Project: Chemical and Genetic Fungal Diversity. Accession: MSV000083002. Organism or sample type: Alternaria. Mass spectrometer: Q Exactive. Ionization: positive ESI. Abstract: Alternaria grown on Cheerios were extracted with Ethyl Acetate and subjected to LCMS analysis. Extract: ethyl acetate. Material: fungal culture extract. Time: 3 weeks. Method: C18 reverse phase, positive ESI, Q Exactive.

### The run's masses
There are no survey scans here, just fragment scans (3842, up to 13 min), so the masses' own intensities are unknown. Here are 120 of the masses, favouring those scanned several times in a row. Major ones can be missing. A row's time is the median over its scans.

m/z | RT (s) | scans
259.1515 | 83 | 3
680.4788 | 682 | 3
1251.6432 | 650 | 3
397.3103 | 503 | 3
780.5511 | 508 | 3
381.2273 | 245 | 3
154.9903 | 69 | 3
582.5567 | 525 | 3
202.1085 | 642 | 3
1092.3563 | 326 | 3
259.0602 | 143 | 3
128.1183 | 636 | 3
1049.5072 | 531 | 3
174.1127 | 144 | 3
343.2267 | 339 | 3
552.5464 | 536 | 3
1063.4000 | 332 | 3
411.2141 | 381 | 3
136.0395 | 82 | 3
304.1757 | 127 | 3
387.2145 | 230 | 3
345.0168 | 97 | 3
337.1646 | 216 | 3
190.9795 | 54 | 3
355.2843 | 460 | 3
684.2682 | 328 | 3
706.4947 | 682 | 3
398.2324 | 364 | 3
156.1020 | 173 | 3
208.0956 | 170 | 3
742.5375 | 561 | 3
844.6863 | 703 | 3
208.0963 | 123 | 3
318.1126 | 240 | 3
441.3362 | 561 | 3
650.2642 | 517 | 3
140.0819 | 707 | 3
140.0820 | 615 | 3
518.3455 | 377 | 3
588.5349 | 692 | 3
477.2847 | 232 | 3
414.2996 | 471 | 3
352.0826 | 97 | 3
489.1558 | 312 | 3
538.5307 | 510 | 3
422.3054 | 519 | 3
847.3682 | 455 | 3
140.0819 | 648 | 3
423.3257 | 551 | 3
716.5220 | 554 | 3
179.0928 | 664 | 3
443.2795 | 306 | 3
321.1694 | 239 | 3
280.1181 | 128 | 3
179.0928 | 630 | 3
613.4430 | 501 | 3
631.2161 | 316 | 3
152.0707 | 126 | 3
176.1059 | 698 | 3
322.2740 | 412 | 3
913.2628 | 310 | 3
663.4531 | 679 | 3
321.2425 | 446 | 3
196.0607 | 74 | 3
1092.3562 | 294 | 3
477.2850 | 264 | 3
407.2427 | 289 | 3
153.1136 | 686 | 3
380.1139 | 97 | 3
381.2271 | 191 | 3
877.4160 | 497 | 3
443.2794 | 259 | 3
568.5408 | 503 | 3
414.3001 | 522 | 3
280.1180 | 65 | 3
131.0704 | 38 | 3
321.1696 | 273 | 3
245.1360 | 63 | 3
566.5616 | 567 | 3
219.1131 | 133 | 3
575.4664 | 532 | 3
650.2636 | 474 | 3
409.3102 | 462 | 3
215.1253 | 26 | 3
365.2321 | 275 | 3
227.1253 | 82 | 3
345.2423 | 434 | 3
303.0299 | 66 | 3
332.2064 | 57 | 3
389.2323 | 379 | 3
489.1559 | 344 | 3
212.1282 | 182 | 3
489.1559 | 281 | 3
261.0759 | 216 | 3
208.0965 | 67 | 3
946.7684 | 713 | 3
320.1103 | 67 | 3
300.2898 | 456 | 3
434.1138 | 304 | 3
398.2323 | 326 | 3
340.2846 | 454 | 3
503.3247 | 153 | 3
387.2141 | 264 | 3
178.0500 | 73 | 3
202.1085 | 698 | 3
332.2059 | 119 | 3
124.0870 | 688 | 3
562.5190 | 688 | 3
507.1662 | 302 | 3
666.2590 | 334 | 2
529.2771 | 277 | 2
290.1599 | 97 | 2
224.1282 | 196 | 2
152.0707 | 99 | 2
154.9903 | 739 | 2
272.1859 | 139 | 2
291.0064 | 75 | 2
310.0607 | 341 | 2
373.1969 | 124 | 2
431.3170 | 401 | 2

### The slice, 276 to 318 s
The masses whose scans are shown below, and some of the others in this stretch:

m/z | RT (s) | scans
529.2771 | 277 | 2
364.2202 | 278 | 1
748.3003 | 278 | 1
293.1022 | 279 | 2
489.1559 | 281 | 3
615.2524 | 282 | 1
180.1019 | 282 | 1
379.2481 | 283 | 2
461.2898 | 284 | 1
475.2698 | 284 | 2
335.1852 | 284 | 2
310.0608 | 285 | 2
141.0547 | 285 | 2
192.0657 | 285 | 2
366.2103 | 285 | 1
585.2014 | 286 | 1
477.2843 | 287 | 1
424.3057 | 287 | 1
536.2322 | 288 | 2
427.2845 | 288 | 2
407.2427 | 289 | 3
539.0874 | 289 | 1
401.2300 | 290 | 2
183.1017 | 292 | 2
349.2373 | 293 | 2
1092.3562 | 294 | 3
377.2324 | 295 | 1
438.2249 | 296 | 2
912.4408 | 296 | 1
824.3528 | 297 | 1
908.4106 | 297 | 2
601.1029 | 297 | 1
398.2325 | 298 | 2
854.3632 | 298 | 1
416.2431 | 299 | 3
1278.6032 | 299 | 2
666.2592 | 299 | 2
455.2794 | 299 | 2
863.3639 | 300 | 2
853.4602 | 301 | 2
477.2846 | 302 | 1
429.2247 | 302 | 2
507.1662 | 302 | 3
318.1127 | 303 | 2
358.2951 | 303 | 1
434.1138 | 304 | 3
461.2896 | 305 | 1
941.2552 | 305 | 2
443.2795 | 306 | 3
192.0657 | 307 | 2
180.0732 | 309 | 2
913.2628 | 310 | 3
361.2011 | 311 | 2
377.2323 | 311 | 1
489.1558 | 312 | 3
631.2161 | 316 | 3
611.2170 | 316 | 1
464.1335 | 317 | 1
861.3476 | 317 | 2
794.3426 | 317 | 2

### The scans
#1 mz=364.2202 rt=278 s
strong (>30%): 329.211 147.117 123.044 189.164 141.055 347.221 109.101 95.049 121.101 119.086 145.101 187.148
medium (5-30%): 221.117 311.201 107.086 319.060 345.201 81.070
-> Ion formula probably C21H31O5+. The selected precursor is its M+1 isotope peak.

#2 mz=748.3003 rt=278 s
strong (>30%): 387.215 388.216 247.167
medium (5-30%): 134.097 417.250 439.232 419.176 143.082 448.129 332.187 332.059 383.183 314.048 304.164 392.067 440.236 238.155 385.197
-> Small ions: 143.082 C6H11N2O2+, 134.097 C9H12N+.

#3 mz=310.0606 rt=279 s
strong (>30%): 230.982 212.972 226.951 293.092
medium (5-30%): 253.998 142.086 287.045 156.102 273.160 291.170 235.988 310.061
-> Reads as inorganic or metal-containing ion.

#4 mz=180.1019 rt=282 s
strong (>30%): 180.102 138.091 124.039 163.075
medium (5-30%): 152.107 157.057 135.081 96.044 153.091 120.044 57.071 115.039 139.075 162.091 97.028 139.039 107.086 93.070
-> Ion formula probably C10H14NO2+.
Peak formulas, by exact mass: 57.071 = C4H9+; 93.070 = C7H9+ loss of C3H5NO2; 96.044 = C5H6NO+ loss of C5H8O; 97.028 = C5H5O2+ loss of C5H9N; 107.086 = C8H11+ loss of C2H3NO2; 120.044 = C7H6NO+ loss of C3H8O; 124.039 = C6H6NO2+ loss of C4H8; 135.081 = C9H11O+ loss of CH3NO; 138.091 = C8H12NO+ loss of C2H2O; 139.075 = C8H11O2+ loss of C2H3N; 152.107 = C9H14NO+ loss of CO; 153.091 = C9H13O2+ loss of HCN; 162.091 = C10H12NO+ loss of H2O; 163.075 = C10H11O2+ loss of NH3; 180.102 = C10H14NO2+ (precursor)

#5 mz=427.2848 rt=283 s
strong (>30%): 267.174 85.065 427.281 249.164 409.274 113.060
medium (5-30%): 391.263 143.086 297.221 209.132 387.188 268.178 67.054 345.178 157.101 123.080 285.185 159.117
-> The ion is C27H39O4+. Likely class: Steroids and steroid derivatives.
Peak formulas, by exact mass: 67.054 = C5H7+; 85.065 = C5H9O+; 113.060 = C6H9O2+; 123.080 = C8H11O+; 143.086 = C11H11+; 157.101 = C12H13+; 159.117 = C12H15+; 209.132 = C16H17+; 249.164 = C19H21+; 267.174 = C19H23O+; 285.185 = C19H25O2+; 297.221 = C21H29O+; 391.263 = C27H35O2+ loss of 2 H2O; 409.274 = C27H37O3+ loss of H2O; 427.281 = C27H39O4+ (precursor)

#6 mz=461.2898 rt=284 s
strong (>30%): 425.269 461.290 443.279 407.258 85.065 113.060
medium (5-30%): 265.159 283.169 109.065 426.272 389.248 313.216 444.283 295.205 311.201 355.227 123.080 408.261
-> The ion is C27H41O6+.
Peak formulas, by exact mass: 85.065 = C5H9O+; 109.065 = C7H9O+; 113.060 = C6H9O2+; 123.080 = C8H11O+; 283.169 = C19H23O2+; 295.205 = C21H27O+; 311.201 = C21H27O2+; 313.216 = C21H29O2+; 355.227 = C23H31O3+; 389.248 = C27H33O2+; 407.258 = C27H35O3+ loss of 3 H2O; 425.269 = C27H37O4+ loss of 2 H2O; 443.279 = C27H39O5+ loss of H2O; 461.290 = C27H41O6+ (precursor)

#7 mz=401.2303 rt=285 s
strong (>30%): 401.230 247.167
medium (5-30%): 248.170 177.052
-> Ion C22H34NaO5+, likely [M+Na]+ of C22H34O5; structure open. Likely class: Prenol lipids.
Chance of each structure for C22H34O5 [M+Na]+: Tricycloalternarene 7b, COC1CCC2=C(CC3C(C(C)CCC(O)C(C)(C)O)=CCC3(C)O2)C1=O (0.09); Tricycloalternarene 7a, COC1CCC(=O)C2=C1OC1(C)CC=C(C(C)CCC(O)C(C)(C)O)C1C2 (0.07); other (0.84)
Peak formulas, by exact mass: 177.052 = C8H10NaO3+; 247.167 = C14H24NaO2+; 401.230 = C22H34NaO5+ (precursor)

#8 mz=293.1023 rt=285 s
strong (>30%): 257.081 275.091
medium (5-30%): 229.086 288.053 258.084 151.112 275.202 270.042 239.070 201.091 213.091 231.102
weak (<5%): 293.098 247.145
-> [M+H]+ of C15H16O6. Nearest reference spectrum Altenuene, COc1cc(O)c2c(c1)C1=CC(O)C(O)CC1(C)OC2=O; the fit is partial, so an isomer is as likely. Class: Organoheterocyclic compounds > Benzopyrans.
Peak formulas, by exact mass: 201.091 = C13H13O2+ loss of C2H4O4; 213.091 = C14H13O2+ loss of CH4O4; 229.086 = C14H13O3+ loss of CH2O2 + H2O; 231.102 = C14H15O3+ loss of CH2O3; 239.070 = C15H11O3+ loss of 3 H2O; 257.081 = C15H13O4+ loss of 2 H2O; 275.091 = C15H15O5+ loss of H2O

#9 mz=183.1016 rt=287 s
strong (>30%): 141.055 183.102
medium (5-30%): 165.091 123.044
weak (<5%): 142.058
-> Ion C10H15O3+, likely [M+H]+ of C10H14O3; structure open.
Chance of each structure for C10H14O3 [M+H]+: CC1CCC2=C(CC(O)CC2=O)O1 (in silico) (0.06); CC1CCC2=C(O1)C(O)CCC2=O (in silico) (0.06); CC(C)C1CC2=C(OCCO2)C1=O (0.03); Phomopone A, CC1CCC2=C(CCC(O)C2=O)O1 (0.03); CC1CC(O)C2=C(CCCC2=O)O1 (in silico) (0.03); other (0.79)
Peak formulas, by exact mass: 123.044 = C7H7O2+ loss of C3H8O; 141.055 = C7H9O3+ loss of C3H6; 165.091 = C10H13O2+ loss of H2O; 183.102 = C10H15O3+ (precursor)

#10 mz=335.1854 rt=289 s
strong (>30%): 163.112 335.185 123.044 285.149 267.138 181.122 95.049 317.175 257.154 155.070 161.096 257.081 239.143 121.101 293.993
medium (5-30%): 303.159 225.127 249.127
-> The ion is C19H27O5+.
Peak formulas, by exact mass: 95.049 = C6H7O+; 121.101 = C9H13+; 123.044 = C7H7O2+; 155.070 = C8H11O3+; 161.096 = C11H13O+; 163.112 = C11H15O+; 181.122 = C11H17O2+; 225.127 = C16H17O+; 239.143 = C17H19O+; 249.127 = C18H17O+; 257.154 = C17H21O2+ loss of C2H6O3; 267.138 = C18H19O2+; 285.149 = C18H21O3+; 303.159 = C18H23O4+ loss of CH4O; 317.175 = C19H25O4+ loss of H2O; 335.185 = C19H27O5+ (precursor)

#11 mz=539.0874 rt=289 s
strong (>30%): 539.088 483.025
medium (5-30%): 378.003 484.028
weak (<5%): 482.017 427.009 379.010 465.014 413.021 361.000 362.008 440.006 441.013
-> Best formula C22H12F2N8O7 as [M+H]+; not identified further.

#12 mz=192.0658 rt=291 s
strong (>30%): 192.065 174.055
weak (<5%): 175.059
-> The ion is C10H10NO3+.
Peak formulas, by exact mass: 174.055 = C10H8NO2+ loss of H2O; 192.065 = C10H10NO3+ (precursor)

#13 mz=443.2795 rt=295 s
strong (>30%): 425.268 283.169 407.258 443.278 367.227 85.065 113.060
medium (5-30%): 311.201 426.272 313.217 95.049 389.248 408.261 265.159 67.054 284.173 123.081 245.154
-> The ion is C27H39O5+.
Peak formulas, by exact mass: 67.054 = C5H7+; 85.065 = C5H9O+; 95.049 = C6H7O+; 113.060 = C6H9O2+; 123.081 = C8H11O+; 245.154 = C16H21O2+; 265.159 = C19H21O+; 283.169 = C19H23O2+; 311.201 = C21H27O2+; 313.217 = C21H29O2+; 367.227 = C24H31O3+ loss of C3H8O2; 389.248 = C27H33O2+ loss of 3 H2O; 407.258 = C27H35O3+ loss of 2 H2O; 425.268 = C27H37O4+ loss of H2O; 443.278 = C27H39O5+ (precursor)

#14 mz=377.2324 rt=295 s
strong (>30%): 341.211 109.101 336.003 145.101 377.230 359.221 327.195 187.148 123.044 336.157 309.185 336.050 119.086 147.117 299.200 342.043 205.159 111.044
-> The ion is C22H33O5+.
Peak formulas, by exact mass: 109.101 = C8H13+; 111.044 = C6H7O2+; 119.086 = C9H11+; 123.044 = C7H7O2+; 145.101 = C11H13+; 147.117 = C11H15+; 187.148 = C14H19+; 205.159 = C14H21O+; 299.200 = C20H27O2+ loss of C2H6O3; 309.185 = C21H25O2+; 327.195 = C21H27O3+; 341.211 = C22H29O3+ loss of 2 H2O; 359.221 = C22H31O4+ loss of H2O; 377.230 = C22H33O5+ (precursor)

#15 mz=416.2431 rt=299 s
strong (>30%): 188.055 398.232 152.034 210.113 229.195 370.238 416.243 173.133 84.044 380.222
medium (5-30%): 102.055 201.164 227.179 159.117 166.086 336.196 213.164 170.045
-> The ion is C24H34NO5+.
Peak formulas, by exact mass: 84.044 = C4H6NO+; 102.055 = C4H8NO2+; 152.034 = C7H6NO3+; 159.117 = C12H15+; 166.086 = C9H12NO2+; 170.045 = C7H8NO4+; 173.133 = C13H17+; 188.055 = C7H10NO5+; 201.164 = C15H21+; 210.113 = C11H16NO3+; 213.164 = C16H21+; 227.179 = C17H23+; 229.195 = C17H25+; 336.196 = C22H26NO2+; 370.238 = C23H32NO3+ loss of CH2O2; 380.222 = C24H30NO3+ loss of 2 H2O; 398.232 = C24H32NO4+ loss of H2O; 416.243 = C24H34NO5+ (precursor)

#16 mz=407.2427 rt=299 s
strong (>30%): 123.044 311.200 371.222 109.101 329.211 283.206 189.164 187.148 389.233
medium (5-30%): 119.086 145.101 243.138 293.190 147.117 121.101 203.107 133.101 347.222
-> Ion C23H35O6+, likely [M+H]+ of C23H34O6; structure open. Likely class: Prenol lipids.
Peak formulas, by exact mass: 109.101 = C8H13+; 119.086 = C9H11+; 121.101 = C9H13+; 123.044 = C7H7O2+; 133.101 = C10H13+; 145.101 = C11H13+; 147.117 = C11H15+; 187.148 = C14H19+; 189.164 = C14H21+; 203.107 = C13H15O2+; 243.138 = C16H19O2+; 283.206 = C20H27O+; 293.190 = C21H25O+; 311.200 = C21H27O2+; 329.211 = C21H29O3+ loss of C2H6O3; 347.222 = C21H31O4+ loss of C2H4O2; 371.222 = C23H31O4+ loss of 2 H2O; 389.233 = C23H33O5+ loss of H2O

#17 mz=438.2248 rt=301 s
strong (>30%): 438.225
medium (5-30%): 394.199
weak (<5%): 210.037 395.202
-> Ion C24H33NNaO5+, likely [M+Na]+ of C24H33NO5; structure open.
Peak formulas, by exact mass: 210.037 = C7H9NNaO5+; 394.199 = C22H29NNaO4+ loss of C2H4O; 438.225 = C24H33NNaO5+ (precursor)

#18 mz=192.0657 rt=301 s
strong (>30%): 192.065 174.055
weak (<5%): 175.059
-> The ion is C10H10NO3+.
Peak formulas, by exact mass: 174.055 = C10H8NO2+ loss of H2O; 192.065 = C10H10NO3+ (precursor)

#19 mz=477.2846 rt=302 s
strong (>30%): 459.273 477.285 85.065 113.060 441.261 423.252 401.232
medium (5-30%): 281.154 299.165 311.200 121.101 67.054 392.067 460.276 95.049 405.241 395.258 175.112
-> The ion is C27H41O7+.
Peak formulas, by exact mass: 67.054 = C5H7+; 85.065 = C5H9O+; 95.049 = C6H7O+; 113.060 = C6H9O2+; 121.101 = C9H13+; 175.112 = C12H15O+; 299.165 = C19H23O3+; 311.200 = C21H27O2+; 395.258 = C26H35O3+; 401.232 = C24H33O5+ loss of C3H8O2; 405.241 = C27H33O3+; 423.252 = C27H35O4+ loss of 3 H2O; 459.273 = C27H39O6+ loss of H2O; 477.285 = C27H41O7+ (precursor)

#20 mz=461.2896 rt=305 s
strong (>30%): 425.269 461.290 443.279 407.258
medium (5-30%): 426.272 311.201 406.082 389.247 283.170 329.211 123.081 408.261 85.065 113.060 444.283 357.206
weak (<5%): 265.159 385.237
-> The ion is C27H41O6+. Likely class: Steroids and steroid derivatives.
Peak formulas, by exact mass: 85.065 = C5H9O+; 113.060 = C6H9O2+; 123.081 = C8H11O+; 283.170 = C19H23O2+; 311.201 = C21H27O2+; 329.211 = C21H29O3+; 357.206 = C22H29O4+; 385.237 = C24H33O4+ loss of C3H8O2; 389.247 = C27H33O2+; 407.258 = C27H35O3+ loss of 3 H2O; 425.269 = C27H37O4+ loss of 2 H2O; 443.279 = C27H39O5+ loss of H2O; 461.290 = C27H41O6+ (precursor)

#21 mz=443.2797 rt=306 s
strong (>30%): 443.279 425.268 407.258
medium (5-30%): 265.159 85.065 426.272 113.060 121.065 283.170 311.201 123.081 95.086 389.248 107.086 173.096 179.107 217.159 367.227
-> The ion is C27H39O5+.
Peak formulas, by exact mass: 85.065 = C5H9O+; 95.086 = C7H11+; 107.086 = C8H11+; 113.060 = C6H9O2+; 121.065 = C8H9O+; 123.081 = C8H11O+; 173.096 = C12H13O+; 179.107 = C11H15O2+; 217.159 = C15H21O+; 265.159 = C19H21O+; 283.170 = C19H23O2+; 311.201 = C21H27O2+; 367.227 = C24H31O3+ loss of C3H8O2; 389.248 = C27H33O2+ loss of 3 H2O; 407.258 = C27H35O3+ loss of 2 H2O; 425.268 = C27H37O4+ loss of H2O; 443.279 = C27H39O5+ (precursor)

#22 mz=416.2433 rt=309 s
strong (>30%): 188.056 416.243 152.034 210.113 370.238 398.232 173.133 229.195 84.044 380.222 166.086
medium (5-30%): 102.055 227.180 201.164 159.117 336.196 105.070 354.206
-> The ion is C24H34NO5+.
Peak formulas, by exact mass: 84.044 = C4H6NO+; 102.055 = C4H8NO2+; 105.070 = C8H9+; 152.034 = C7H6NO3+; 159.117 = C12H15+; 166.086 = C9H12NO2+; 173.133 = C13H17+; 188.056 = C7H10NO5+; 201.164 = C15H21+; 210.113 = C11H16NO3+; 227.180 = C17H23+; 229.195 = C17H25+; 336.196 = C22H26NO2+; 354.206 = C22H28NO3+ loss of C2H6O2; 370.238 = C23H32NO3+ loss of CH2O2; 380.222 = C24H30NO3+ loss of 2 H2O; 398.232 = C24H32NO4+ loss of H2O; 416.243 = C24H34NO5+ (precursor)

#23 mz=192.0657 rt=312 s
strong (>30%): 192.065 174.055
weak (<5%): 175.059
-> The ion is C10H10NO3+.
Peak formulas, by exact mass: 174.055 = C10H8NO2+ loss of H2O; 192.065 = C10H10NO3+ (precursor)

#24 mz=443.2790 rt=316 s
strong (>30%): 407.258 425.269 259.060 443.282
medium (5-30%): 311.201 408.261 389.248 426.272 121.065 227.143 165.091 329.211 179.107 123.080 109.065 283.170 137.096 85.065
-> The ion is C27H39O5+.
Peak formulas, by exact mass: 85.065 = C5H9O+; 109.065 = C7H9O+; 121.065 = C8H9O+; 123.080 = C8H11O+; 137.096 = C9H13O+; 165.091 = C10H13O2+; 179.107 = C11H15O2+; 227.143 = C16H19O+; 259.060 = C14H11O5+; 283.170 = C19H23O2+; 311.201 = C21H27O2+; 329.211 = C21H29O3+; 389.248 = C27H33O2+ loss of 3 H2O; 407.258 = C27H35O3+ loss of 2 H2O; 425.269 = C27H37O4+ loss of H2O; 443.282 = C27H39O5+ (precursor)

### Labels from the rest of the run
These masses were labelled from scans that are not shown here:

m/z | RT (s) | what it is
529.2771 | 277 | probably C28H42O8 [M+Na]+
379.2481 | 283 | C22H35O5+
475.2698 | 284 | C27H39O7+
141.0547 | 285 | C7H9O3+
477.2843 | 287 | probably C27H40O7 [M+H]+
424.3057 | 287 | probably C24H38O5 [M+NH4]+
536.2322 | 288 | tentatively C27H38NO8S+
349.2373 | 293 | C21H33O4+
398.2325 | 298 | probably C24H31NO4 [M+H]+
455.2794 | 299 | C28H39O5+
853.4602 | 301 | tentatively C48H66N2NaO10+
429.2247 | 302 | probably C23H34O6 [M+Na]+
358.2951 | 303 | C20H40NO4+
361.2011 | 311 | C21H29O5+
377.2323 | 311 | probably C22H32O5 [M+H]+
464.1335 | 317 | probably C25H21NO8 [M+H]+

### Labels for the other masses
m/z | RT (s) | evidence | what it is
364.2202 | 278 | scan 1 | perhaps an isotope peak of C21H31O5+
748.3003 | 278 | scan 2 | not assigned
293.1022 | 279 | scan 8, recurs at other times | tentatively Altenuene or an isomer, C15H16O6 [M+H]+ (perhaps background, or a peak's tail)
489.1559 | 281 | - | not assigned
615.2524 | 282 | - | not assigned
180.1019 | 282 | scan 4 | tentatively C10H14NO2+
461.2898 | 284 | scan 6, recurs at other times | C27H41O6+ (perhaps background, or a peak's tail)
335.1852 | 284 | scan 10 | C19H27O5+
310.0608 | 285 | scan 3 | probably an inorganic or metal-containing ion
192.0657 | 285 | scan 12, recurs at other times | C10H10NO3+ (perhaps background, or a peak's tail)
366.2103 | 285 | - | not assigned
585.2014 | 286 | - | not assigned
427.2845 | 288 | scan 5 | C27H39O4+
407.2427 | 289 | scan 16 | probably C23H34O6 [M+H]+
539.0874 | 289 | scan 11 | probably C22H12F2N8O7 [M+H]+
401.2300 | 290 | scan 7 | probably C22H34O5 [M+Na]+
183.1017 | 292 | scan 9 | probably C10H14O3 [M+H]+
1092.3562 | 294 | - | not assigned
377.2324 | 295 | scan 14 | C22H33O5+
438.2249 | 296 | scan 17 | probably C24H33NO5 [M+Na]+
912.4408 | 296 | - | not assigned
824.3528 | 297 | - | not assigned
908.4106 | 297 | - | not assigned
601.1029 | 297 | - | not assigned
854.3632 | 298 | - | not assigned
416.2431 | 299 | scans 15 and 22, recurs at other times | C24H34NO5+ (perhaps background, or a peak's tail)
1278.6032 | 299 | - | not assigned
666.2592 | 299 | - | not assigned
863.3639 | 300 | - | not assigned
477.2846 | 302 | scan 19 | C27H41O7+
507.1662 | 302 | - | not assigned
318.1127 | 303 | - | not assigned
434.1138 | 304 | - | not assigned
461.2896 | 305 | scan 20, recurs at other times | C27H41O6+ (perhaps background, or a peak's tail)
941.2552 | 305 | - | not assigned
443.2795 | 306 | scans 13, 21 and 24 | C27H39O5+
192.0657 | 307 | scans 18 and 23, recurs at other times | C10H10NO3+ (perhaps background, or a peak's tail)
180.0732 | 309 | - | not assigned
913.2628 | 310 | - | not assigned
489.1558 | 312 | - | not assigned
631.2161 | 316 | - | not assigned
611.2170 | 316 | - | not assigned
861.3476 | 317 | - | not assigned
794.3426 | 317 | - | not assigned